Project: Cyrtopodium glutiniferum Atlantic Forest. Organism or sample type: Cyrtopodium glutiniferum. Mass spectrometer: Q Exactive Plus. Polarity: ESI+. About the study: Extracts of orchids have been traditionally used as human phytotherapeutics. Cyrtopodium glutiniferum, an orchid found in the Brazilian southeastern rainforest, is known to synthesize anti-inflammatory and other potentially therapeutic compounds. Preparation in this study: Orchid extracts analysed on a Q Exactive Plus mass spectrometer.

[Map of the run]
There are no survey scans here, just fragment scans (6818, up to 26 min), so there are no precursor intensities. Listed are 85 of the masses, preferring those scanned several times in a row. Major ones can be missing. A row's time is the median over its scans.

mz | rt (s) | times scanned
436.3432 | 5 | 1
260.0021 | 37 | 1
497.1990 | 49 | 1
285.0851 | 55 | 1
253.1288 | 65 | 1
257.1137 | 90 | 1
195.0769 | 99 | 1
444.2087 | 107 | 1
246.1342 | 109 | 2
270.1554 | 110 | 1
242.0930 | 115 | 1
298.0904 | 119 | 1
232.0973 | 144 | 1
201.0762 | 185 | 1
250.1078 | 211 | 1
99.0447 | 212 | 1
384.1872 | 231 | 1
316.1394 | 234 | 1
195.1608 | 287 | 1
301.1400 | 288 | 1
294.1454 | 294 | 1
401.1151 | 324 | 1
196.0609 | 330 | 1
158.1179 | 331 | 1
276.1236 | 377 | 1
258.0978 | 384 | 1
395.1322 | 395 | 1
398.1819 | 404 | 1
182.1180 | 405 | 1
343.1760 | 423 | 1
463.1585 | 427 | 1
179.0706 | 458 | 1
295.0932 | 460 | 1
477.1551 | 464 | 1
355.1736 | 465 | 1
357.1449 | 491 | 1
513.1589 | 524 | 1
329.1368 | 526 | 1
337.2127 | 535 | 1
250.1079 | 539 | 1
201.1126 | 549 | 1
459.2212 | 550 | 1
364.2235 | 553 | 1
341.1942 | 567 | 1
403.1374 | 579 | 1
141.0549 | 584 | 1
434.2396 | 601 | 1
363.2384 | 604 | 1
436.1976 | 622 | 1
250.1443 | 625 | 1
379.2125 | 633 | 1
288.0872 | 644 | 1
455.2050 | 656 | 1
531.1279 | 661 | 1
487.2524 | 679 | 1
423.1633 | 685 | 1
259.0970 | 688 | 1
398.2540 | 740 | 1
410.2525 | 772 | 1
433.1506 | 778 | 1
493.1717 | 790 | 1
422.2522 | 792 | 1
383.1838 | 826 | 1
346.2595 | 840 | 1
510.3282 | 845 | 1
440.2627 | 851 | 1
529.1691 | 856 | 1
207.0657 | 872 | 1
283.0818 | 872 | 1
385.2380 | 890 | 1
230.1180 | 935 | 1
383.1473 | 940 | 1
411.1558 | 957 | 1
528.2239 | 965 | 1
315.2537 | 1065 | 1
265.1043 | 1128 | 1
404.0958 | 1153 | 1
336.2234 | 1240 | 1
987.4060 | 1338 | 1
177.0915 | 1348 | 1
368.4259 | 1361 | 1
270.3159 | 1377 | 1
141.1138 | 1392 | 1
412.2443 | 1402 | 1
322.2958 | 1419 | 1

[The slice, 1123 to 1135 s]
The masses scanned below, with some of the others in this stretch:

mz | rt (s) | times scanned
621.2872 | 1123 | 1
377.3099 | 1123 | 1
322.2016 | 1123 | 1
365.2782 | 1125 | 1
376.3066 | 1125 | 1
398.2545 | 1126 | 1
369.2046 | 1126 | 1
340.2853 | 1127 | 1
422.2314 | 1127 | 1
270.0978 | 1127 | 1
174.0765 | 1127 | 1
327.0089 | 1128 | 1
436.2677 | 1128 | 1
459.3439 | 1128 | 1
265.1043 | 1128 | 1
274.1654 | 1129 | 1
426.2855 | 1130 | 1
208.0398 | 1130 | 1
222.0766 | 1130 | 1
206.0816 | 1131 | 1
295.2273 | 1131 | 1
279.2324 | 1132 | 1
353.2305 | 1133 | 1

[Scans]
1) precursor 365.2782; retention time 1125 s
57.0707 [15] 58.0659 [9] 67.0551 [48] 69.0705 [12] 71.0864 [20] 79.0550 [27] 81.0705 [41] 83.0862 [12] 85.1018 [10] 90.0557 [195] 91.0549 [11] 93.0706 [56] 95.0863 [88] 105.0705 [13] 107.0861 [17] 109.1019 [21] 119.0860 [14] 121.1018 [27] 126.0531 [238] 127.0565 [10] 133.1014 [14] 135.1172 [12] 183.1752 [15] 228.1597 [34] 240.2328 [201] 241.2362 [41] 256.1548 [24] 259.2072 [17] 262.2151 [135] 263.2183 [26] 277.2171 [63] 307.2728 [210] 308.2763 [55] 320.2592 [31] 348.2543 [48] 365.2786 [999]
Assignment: [M+Na]+ of C19H38N2O3; probably Lauramidopropyl betaine, CCCCCCCCCCCC(=O)NCCC[N+](C)(C)CC(=O)[O-] or a near isomer. Estimated probability 0.81. Class: Carboxylic acids and derivatives.
Assigned peaks:
57.0707: C4H9+
67.0551: C5H7+
69.0705: C5H9+
71.0864: C5H11+
79.0550: C6H7+
81.0705: C6H9+
83.0862: C6H11+
85.1018: C6H13+
90.0557: C3H8NO2+
91.0549: C7H7+
93.0706: C7H9+
95.0863: C7H11+
105.0705: C8H9+
107.0861: C8H11+
109.1019: C8H13+
119.0860: C9H11+
121.1018: C9H13+
126.0531: C4H9NNaO2+
133.1014: C10H13+
135.1172: C10H15+
183.1752: C12H23O+
228.1597: C12H22NO3+
240.2328: C15H30NO+
259.2072: C18H27O+
262.2151: C15H29NNaO+
277.2171: C18H29O2+
307.2728: C17H36N2NaO+ (loss of C2H2O2)
365.2786: C19H38N2NaO3+ precursor

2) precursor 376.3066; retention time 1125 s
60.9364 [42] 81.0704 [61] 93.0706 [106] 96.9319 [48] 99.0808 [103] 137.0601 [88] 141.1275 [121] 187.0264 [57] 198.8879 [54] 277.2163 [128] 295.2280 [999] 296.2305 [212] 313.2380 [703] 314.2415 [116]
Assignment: Ion C20H42NO5+, likely [M+NH4]+ of C20H38O5; structure open. Estimated probability 0.86.
Assigned peaks:
81.0704: C6H9+
93.0706: C7H9+
99.0808: C6H11O+
137.0601: C8H9O2+
141.1275: C9H17O+
295.2280: C18H31O3+

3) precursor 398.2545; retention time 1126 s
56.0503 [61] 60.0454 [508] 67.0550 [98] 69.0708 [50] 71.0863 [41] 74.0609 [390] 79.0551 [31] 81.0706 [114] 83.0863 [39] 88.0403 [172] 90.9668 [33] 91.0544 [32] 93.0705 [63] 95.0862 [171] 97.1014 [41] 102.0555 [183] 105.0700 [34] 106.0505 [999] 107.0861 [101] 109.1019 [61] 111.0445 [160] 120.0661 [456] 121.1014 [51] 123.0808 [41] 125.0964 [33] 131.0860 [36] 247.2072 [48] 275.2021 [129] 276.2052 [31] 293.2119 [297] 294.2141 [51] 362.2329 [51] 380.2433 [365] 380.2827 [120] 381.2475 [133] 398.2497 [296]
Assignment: Ion C21H36NO6+, likely [M+H]+ of C21H35NO6; structure open. Estimated probability 0.77.
Assigned peaks:
56.0503: C3H6N+
60.0454: C2H6NO+
67.0550: C5H7+
69.0708: C5H9+
71.0863: C5H11+
74.0609: C3H8NO+
81.0706: C6H9+
88.0403: C3H6NO2+
93.0705: C7H9+
95.0862: C7H11+
97.1014: C7H13+
102.0555: C4H8NO2+
106.0505: C3H8NO3+
107.0861: C8H11+
109.1019: C8H13+
111.0445: C6H7O2+
120.0661: C4H10NO3+
121.1014: C9H13+
123.0808: C8H11O+
247.2072: C17H27O+
275.2021: C18H27O2+
293.2119: C18H29O3+

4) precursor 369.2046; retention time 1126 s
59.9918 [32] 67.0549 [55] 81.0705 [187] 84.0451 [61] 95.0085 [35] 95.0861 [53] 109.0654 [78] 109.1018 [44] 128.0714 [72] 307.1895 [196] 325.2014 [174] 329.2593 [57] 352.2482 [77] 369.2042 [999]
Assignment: Ion formula probably C21H30NaO4+. A better scan would help confirm this.

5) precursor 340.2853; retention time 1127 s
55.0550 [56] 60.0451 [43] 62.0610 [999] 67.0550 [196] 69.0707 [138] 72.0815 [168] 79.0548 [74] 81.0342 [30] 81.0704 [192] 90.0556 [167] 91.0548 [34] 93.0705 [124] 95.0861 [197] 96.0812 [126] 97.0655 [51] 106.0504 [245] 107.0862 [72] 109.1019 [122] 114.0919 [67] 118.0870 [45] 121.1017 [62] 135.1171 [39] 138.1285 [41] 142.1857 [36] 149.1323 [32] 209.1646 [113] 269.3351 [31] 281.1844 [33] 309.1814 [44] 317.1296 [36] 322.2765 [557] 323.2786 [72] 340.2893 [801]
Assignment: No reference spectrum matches. No formula scored well. Mass differences fit H2O to 322.2765. Small ions: 121.1017 C9H13+, 114.0919 C6H12NO+, 109.1019 C8H13+, 107.0862 C8H11+, 106.0504 C3H8NO3+, 97.0655 C6H9O+, 96.0812 C6H10N+, 95.0861 C7H11+, 93.0705 C7H9+, 90.0556 C3H8NO2+, 81.0704 C6H9+, 79.0548 C6H7+, 72.0815 C4H10N+, 69.0707 C5H9+, 67.0550 C5H7+.

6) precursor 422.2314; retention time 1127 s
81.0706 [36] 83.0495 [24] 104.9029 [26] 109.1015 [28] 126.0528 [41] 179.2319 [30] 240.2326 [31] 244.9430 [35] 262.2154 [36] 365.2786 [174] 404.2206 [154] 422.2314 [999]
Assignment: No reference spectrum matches. No formula scored well. Small ions: 109.1015 C8H13+, 83.0495 C5H7O+, 81.0706 C6H9+.

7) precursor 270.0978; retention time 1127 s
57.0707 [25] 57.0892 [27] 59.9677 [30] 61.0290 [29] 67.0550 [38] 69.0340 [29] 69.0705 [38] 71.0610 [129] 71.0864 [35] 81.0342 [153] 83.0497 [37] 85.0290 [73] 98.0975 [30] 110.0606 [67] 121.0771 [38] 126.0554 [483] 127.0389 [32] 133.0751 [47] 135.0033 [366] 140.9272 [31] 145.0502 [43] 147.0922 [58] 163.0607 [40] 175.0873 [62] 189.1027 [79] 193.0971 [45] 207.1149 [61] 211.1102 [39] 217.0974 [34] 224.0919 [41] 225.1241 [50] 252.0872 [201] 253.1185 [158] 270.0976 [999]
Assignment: Ion C12H16NO6+, likely [M+H]+ of C12H15NO6; structure open. A better scan would help confirm this. Estimated probability 0.73.
Assigned peaks:
57.0707: C4H9+
61.0290: C2H5O2+
67.0550: C5H7+
69.0340: C4H5O+
69.0705: C5H9+
71.0864: C5H11+
81.0342: C5H5O+
83.0497: C5H7O+
85.0290: C4H5O2+
98.0975: C6H12N+
110.0606: C6H8NO+
126.0554: C6H8NO2+
127.0389: C6H7O3+
145.0502: C6H9O4+
163.0607: C6H11O5+
224.0919: C11H14NO4+ (loss of CH2O2)
252.0872: C12H14NO5+ (loss of H2O)
270.0976: C12H16NO6+ precursor

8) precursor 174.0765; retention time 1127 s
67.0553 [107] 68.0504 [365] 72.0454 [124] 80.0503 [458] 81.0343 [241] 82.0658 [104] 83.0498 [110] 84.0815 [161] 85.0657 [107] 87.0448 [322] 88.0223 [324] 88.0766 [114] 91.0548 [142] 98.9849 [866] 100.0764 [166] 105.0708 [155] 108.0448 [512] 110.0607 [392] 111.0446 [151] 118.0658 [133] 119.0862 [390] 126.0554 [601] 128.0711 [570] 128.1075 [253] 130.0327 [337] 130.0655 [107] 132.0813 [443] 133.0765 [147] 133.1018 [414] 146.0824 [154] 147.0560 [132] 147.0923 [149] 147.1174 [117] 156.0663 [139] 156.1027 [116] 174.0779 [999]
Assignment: Ion formula probably C7H12NO4+. Estimated probability 0.76.
Assigned peaks:
67.0553: C5H7+
68.0504: C4H6N+
72.0454: C3H6NO+
80.0503: C5H6N+ (loss of C2H6O4)
81.0343: C5H5O+ (loss of C2H7NO3)
82.0658: C5H8N+ (loss of C2H4O4)
83.0498: C5H7O+ (loss of C2H5NO3)
84.0815: C5H10N+ (loss of C2H2O4)
85.0657: C5H9O+ (loss of C2H3NO3)
87.0448: C4H7O2+ (loss of C3H5NO2)
88.0766: C4H10NO+ (loss of C3H2O3)
100.0764: C5H10NO+ (loss of C2H2O3)
108.0448: C6H6NO+
110.0607: C6H8NO+ (loss of CH2O2 + H2O)
111.0446: C6H7O2+ (loss of CH5NO2)
126.0554: C6H8NO2+ (loss of CH4O2)
128.0711: C6H10NO2+ (loss of CH2O2)
146.0824: C6H12NO3+ (loss of CO)
156.0663: C7H10NO3+ (loss of H2O)
174.0779: C7H12NO4+ precursor

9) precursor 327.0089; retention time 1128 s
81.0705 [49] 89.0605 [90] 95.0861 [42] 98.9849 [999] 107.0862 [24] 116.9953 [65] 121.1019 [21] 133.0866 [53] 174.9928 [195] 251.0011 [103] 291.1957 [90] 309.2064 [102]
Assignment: Ion formula probably C9H19Cl3O4P+.

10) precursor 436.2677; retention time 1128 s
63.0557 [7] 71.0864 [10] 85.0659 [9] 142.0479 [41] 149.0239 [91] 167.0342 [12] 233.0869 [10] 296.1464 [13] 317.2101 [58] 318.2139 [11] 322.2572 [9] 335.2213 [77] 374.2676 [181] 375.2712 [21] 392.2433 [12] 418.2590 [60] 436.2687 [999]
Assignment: Ion C22H39NNaO6+, likely [M+Na]+ of C22H39NO6; structure open. Estimated probability 0.98.
Assigned peaks:
71.0864: C5H11+
85.0659: C5H9O+
142.0479: C4H9NNaO3+
149.0239: C8H5O3+
167.0342: C8H7O4+
317.2101: C18H30NaO3+
335.2213: C18H32NaO4+
374.2676: C21H37NNaO3+ (loss of CH2O3)
392.2433: C20H35NNaO5+ (loss of C2H4O)
418.2590: C22H37NNaO5+ (loss of H2O)
436.2687: C22H39NNaO6+ precursor

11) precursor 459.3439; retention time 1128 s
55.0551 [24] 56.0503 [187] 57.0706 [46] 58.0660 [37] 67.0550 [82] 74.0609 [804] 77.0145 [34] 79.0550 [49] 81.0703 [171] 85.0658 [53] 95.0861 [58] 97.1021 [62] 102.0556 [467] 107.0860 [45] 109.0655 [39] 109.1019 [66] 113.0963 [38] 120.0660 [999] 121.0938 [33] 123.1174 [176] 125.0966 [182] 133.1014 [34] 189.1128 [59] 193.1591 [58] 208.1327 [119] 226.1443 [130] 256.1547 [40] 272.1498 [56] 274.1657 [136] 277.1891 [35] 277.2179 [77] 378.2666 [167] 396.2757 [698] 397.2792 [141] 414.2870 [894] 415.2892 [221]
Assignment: Ion C24H47N2O6+, likely [M+NH4]+ of C24H43NO6; structure open. Estimated probability 0.93.
Assigned peaks:
56.0503: C3H6N+
57.0706: C4H9+
67.0550: C5H7+
74.0609: C3H8NO+
79.0550: C6H7+
81.0703: C6H9+
85.0658: C5H9O+
95.0861: C7H11+
97.1021: C7H13+
102.0556: C4H8NO2+
107.0860: C8H11+
109.1019: C8H13+
120.0660: C4H10NO3+
123.1174: C9H15+
125.0966: C8H13O+
189.1128: C9H17O4+
193.1591: C13H21O+
226.1443: C12H20NO3+
272.1498: C13H22NO5+
274.1657: C13H24NO5+
378.2666: C22H36NO4+
396.2757: C22H38NO5+
414.2870: C22H40NO6+ (loss of C2H7N)

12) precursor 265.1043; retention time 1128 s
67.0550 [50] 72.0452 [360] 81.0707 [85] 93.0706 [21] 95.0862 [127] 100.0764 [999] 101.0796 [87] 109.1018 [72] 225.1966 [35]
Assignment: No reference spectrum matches. Candidate ion formulas, none certain: C10H21N2O2S2+, score 0.46. Small ions: 109.1018 C8H13+, 100.0764 C5H10NO+, 95.0862 C7H11+, 81.0707 C6H9+, 72.0452 C3H6NO+.

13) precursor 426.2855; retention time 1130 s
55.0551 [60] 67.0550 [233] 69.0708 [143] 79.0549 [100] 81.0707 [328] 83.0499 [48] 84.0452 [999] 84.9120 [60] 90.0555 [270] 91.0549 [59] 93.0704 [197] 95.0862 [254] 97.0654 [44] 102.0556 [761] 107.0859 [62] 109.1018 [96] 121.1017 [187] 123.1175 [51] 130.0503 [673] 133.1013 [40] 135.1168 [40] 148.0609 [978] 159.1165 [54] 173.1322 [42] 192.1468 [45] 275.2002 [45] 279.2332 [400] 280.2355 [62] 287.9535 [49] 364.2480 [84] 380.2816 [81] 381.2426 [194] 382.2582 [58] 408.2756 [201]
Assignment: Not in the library, but it fragments like FA 19:2 amide of glutamic acid offset by +1.9793 = +O -CH2. Ion C23H40NO6+, neutral C23H39NO6. The scaffold is a hypothesis.
Assigned peaks:
55.0551: C4H7+
67.0550: C5H7+
69.0708: C5H9+
79.0549: C6H7+
81.0707: C6H9+
83.0499: C5H7O+
84.0452: C4H6NO+
91.0549: C7H7+
93.0704: C7H9+
95.0862: C7H11+
97.0654: C6H9O+
102.0556: C4H8NO2+
107.0859: C8H11+
109.1018: C8H13+
121.1017: C9H13+
123.1175: C9H15+
130.0503: C5H8NO3+
133.1013: C10H13+
135.1168: C10H15+
148.0609: C5H10NO4+
279.2332: C18H31O2+
380.2816: C22H38NO4+ (loss of CH2O2)

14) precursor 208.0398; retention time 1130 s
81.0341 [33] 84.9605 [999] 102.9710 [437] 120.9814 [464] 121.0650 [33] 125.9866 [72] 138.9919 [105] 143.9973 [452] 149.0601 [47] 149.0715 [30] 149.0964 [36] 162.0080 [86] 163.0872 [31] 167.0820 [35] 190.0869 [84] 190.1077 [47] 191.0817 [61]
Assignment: Probably not a sample metabolite as such: calcium adduct ion, CaC7H10N3O2+. Estimated probability 0.80.

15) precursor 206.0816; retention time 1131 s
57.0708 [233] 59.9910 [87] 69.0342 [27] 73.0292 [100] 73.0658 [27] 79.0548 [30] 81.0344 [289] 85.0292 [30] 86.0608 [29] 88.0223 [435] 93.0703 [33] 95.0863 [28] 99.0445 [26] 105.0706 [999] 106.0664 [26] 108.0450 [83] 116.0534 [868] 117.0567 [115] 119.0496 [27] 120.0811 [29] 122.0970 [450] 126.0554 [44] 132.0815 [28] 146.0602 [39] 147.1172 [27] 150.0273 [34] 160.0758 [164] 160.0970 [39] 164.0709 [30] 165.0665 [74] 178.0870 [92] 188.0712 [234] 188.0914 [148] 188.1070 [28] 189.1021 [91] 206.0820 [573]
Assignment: Ion formula C11H12NO3+; adduct and structure open. Estimated probability 0.94.
Assigned peaks:
73.0292: C3H5O2+
81.0344: C5H5O+
105.0706: C8H9+
108.0450: C6H6NO+ (loss of C5H6O2)
122.0970: C8H12N+ (loss of C3O3)
126.0554: C6H8NO2+ (loss of C5H4O)
160.0758: C10H10NO+ (loss of CH2O2)
178.0870: C10H12NO2+ (loss of CO)
188.0712: C11H10NO2+ (loss of H2O)
206.0820: C11H12NO3+ precursor

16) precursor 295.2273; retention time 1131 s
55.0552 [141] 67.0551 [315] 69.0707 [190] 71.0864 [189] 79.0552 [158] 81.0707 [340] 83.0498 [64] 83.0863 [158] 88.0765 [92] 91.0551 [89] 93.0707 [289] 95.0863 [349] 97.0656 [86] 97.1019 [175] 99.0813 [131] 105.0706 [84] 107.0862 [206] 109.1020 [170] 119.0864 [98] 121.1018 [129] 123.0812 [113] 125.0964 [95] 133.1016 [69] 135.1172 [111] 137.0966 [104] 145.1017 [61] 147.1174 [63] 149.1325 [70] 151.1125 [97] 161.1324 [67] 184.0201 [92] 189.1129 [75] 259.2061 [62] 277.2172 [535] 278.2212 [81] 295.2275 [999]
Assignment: Ion formula C18H31O3+; adduct and structure open. Estimated probability 1.00.
Assigned peaks:
55.0552: C4H7+
67.0551: C5H7+
69.0707: C5H9+
71.0864: C5H11+
79.0552: C6H7+
81.0707: C6H9+
83.0498: C5H7O+
83.0863: C6H11+
91.0551: C7H7+
93.0707: C7H9+
95.0863: C7H11+
97.0656: C6H9O+
97.1019: C7H13+
99.0813: C6H11O+
105.0706: C8H9+
107.0862: C8H11+
109.1020: C8H13+
119.0864: C9H11+
121.1018: C9H13+
123.0812: C8H11O+
125.0964: C8H13O+
133.1016: C10H13+
135.1172: C10H15+
137.0966: C9H13O+
145.1017: C11H13+
147.1174: C11H15+
149.1325: C11H17+
151.1125: C10H15O+
161.1324: C12H17+
259.2061: C18H27O+ (loss of 2 H2O)
277.2172: C18H29O2+ (loss of H2O)
295.2275: C18H31O3+ precursor

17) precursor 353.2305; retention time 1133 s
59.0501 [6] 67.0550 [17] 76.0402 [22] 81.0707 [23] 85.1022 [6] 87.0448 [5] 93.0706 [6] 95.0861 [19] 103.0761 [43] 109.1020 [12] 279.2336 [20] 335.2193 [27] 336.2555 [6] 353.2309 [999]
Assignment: Ion C18H34NaO5+, likely [M+Na]+ of C18H34O5; structure open. Estimated probability 0.96. Class: Fatty Acyls.
Assigned peaks:
59.0501: C3H7O+
67.0550: C5H7+
81.0707: C6H9+
85.1022: C6H13+
87.0448: C4H7O2+
93.0706: C7H9+
95.0861: C7H11+
103.0761: C5H11O2+
109.1020: C8H13+
279.2336: C18H31O2+
353.2309: C18H34NaO5+ precursor

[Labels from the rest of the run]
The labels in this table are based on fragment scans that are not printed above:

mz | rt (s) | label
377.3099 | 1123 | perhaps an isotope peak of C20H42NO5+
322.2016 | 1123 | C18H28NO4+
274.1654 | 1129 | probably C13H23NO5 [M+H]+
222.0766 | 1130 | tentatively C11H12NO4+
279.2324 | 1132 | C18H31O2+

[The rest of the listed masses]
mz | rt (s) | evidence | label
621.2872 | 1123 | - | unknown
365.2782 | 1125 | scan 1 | likely Lauramidopropyl betaine or an isomer, C19H38N2O3 [M+Na]+, usually a lab contaminant
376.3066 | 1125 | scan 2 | probably C20H38O5 [M+NH4]+
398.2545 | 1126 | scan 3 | probably C21H35NO6 [M+H]+
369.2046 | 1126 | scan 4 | tentatively C21H30NaO4+
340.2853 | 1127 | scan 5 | unknown
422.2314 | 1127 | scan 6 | unknown
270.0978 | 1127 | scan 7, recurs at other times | probably C12H15NO6 [M+H]+ (perhaps background, or a peak's tail)
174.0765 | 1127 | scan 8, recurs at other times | tentatively C7H12NO4+ (perhaps background, or a peak's tail)
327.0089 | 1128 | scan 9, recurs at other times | tentatively C9H19Cl3O4P+ (perhaps background, or a peak's tail)
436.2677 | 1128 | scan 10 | probably C22H39NO6 [M+Na]+
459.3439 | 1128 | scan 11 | probably C24H43NO6 [M+NH4]+
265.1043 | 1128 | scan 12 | unknown
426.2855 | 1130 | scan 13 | C23H40NO6+
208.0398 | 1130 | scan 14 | probably a calcium adduct ion
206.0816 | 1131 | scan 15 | C11H12NO3+
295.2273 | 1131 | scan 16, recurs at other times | C18H31O3+ (perhaps background, or a peak's tail)
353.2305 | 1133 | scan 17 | probably C18H34O5 [M+Na]+